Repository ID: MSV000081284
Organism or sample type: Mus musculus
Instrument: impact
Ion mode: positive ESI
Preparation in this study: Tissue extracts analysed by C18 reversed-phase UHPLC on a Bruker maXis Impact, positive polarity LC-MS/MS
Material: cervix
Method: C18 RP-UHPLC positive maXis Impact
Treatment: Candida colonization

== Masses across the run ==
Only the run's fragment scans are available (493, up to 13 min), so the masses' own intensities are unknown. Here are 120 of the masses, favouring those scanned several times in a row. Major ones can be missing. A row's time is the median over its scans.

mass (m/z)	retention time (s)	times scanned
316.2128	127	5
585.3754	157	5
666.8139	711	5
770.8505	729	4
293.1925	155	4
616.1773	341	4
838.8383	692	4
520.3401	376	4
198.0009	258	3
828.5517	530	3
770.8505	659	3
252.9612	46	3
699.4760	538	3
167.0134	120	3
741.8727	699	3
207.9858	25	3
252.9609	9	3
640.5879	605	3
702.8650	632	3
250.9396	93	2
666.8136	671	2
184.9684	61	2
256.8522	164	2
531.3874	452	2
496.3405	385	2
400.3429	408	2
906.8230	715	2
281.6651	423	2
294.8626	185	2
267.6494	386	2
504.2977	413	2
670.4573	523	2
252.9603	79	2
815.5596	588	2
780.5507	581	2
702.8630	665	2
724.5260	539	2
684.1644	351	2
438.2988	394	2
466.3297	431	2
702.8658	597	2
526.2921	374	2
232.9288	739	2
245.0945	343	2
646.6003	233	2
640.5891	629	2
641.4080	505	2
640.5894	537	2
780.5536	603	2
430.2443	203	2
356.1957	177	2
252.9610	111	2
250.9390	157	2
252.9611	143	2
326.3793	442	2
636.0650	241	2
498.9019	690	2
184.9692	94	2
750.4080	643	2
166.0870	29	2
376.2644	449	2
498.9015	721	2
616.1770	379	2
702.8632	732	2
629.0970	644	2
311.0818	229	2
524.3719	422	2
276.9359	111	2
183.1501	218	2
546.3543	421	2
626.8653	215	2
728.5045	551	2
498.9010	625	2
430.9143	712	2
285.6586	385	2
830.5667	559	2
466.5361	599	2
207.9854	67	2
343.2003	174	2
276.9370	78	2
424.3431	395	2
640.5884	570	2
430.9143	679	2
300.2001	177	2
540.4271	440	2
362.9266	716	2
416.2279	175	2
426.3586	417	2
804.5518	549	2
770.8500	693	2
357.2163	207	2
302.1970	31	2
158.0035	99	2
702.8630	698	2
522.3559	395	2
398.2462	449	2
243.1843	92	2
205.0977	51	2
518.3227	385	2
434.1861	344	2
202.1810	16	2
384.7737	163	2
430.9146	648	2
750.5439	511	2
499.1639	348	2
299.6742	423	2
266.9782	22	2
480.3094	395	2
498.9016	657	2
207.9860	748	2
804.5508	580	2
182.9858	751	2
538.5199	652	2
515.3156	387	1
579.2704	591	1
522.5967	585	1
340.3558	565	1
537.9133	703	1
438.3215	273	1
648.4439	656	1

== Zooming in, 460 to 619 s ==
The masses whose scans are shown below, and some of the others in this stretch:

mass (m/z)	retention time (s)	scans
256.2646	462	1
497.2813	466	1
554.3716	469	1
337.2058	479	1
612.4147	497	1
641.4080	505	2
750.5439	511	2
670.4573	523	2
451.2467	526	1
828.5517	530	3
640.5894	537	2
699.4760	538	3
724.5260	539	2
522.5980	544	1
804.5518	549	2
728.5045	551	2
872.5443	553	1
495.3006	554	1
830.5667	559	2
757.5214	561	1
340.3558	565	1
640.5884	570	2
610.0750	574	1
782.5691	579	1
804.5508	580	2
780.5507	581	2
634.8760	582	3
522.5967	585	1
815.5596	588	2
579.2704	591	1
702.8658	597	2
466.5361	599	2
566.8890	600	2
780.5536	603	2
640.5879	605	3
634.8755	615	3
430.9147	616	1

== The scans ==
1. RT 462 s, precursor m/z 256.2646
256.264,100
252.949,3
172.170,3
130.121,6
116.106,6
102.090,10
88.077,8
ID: Composition C16H34NO+; not identified further. A better scan would help confirm this.

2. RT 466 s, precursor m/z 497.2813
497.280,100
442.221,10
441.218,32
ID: Tentatively Cc1c(C)c(S(=O)(=O)NC(N)=NCCCC(N)C(=O)OC(C)(C)C)c(C)c2c1OC(C)(C)CC2 (C24H40N4O5S, [M+H]+). A better scan would help confirm this.
Possible structures for C24H40N4O5S [M+H]+ (probability):
Cc1c(C)c(S(=O)(=O)NC(N)=NCCCC(N)C(=O)OC(C)(C)C)c(C)c2c1OC(C)(C)CC2 (53%)
something else (47%)
Peak formulas, by exact mass:
497.280 C24H41N4O5S+ precursor
441.218 C20H33N4O5S+ (C4H8 lost)

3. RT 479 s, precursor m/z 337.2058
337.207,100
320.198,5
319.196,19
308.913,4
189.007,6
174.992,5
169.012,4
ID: Tentative composition C19H30ClN2O+. A better scan would help confirm this.

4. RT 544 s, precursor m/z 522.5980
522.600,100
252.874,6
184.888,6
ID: Tentative composition C36H76N+. A better scan would help confirm this.

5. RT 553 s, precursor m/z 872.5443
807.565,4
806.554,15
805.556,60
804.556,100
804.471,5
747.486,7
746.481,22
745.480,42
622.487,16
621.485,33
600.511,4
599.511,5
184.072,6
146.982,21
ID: Tentative composition C47H80NNaO10P+. Another ion of the same compound would help confirm this.
Peak formulas, by exact mass:
146.982 C2H5NaO4P+

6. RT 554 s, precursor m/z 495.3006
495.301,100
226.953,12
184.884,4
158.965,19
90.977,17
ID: Composition C29H45NaO3P+; not identified further. Another ion of the same compound would help confirm this.

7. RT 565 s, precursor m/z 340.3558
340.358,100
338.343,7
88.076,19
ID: Likely formula C22H45NO ([M+H]+, ion C22H46NO+).
Possible structures for C22H45NO [M+H]+ (probability):
4-octadecylmorpholine, CCCCCCCCCCCCCCCCCCN1CCOCC1 (15%)
N-octadecylbutanamide, CCCCCCCCCCCCCCCCCCNC(=O)CCC (4%)
something else (81%)
Peak formulas, by exact mass:
340.358 C22H46NO+ precursor
88.076 C4H10NO+

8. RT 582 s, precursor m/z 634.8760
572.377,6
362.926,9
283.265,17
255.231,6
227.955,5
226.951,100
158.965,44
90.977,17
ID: Likely salt cluster ion.

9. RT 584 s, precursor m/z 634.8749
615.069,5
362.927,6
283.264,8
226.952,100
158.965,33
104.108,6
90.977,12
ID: Likely salt cluster ion.

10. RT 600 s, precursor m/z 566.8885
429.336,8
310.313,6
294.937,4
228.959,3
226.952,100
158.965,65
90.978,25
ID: Likely salt cluster ion.

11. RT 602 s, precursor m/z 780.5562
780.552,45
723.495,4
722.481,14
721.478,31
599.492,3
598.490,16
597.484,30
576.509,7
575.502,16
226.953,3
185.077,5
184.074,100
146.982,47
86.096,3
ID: Tentative composition C42H80NNaO8P+.
Peak formulas, by exact mass:
780.552 C42H80NNaO8P+ precursor
721.478 C39H71NaO8P+ (C3H9N lost)
575.502 C35H68NaO4+
146.982 C2H5NaO4P+

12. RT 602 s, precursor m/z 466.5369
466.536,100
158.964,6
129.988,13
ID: Tentative composition C32H68N+. A better scan would help confirm this.

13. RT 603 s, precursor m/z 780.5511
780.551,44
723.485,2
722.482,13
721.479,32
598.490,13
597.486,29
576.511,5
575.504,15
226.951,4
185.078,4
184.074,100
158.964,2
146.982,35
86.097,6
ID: Tentative composition C42H80NNaO8P+. Class: Glycerophospholipids.
Peak formulas, by exact mass:
780.551 C42H80NNaO8P+ precursor
721.479 C39H71NaO8P+ (C3H9N lost)
146.982 C2H5NaO4P+
86.097 C5H12N+

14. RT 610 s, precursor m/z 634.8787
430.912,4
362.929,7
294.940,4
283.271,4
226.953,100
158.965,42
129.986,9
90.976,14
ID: Likely salt cluster ion.

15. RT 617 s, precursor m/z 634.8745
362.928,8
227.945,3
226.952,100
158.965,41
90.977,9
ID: Likely salt cluster ion.

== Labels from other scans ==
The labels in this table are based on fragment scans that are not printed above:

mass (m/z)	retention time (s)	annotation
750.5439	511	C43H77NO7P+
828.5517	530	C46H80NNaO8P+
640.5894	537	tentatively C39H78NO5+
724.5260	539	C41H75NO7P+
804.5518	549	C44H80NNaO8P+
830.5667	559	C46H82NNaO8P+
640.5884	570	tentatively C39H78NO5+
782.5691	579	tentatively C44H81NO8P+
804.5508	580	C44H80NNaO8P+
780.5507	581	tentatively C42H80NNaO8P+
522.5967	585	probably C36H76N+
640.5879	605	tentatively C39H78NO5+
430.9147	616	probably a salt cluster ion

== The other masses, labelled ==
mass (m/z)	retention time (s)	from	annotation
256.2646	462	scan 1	probably C16H34NO+
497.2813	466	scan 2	tentatively Cc1c(C)c(S(=O)(=O)NC(N)=NCCCC(N)C(=O)OC(C)(C)C)c(C)c2c1OC(C)(C)CC2, C24H40N4O5S [M+H]+
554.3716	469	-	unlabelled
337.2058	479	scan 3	tentatively C19H30ClN2O+
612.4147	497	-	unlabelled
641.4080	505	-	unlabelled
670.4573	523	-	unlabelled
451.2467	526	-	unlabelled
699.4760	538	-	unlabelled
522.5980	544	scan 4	tentatively C36H76N+
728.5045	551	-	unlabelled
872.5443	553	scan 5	tentatively C47H80NNaO10P+
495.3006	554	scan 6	probably C29H45NaO3P+
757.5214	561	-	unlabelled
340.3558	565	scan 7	probably C22H45NO [M+H]+
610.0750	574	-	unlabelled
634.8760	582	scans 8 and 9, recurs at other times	probably a salt cluster ion (perhaps background, or a peak's tail)
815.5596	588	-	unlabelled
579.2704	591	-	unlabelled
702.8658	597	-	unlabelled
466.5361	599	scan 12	tentatively C32H68N+
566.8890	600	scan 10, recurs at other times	probably a salt cluster ion (perhaps background, or a peak's tail)
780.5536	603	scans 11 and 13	tentatively C42H80NNaO8P+
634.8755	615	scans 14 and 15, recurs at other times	probably a salt cluster ion (perhaps background, or a peak's tail)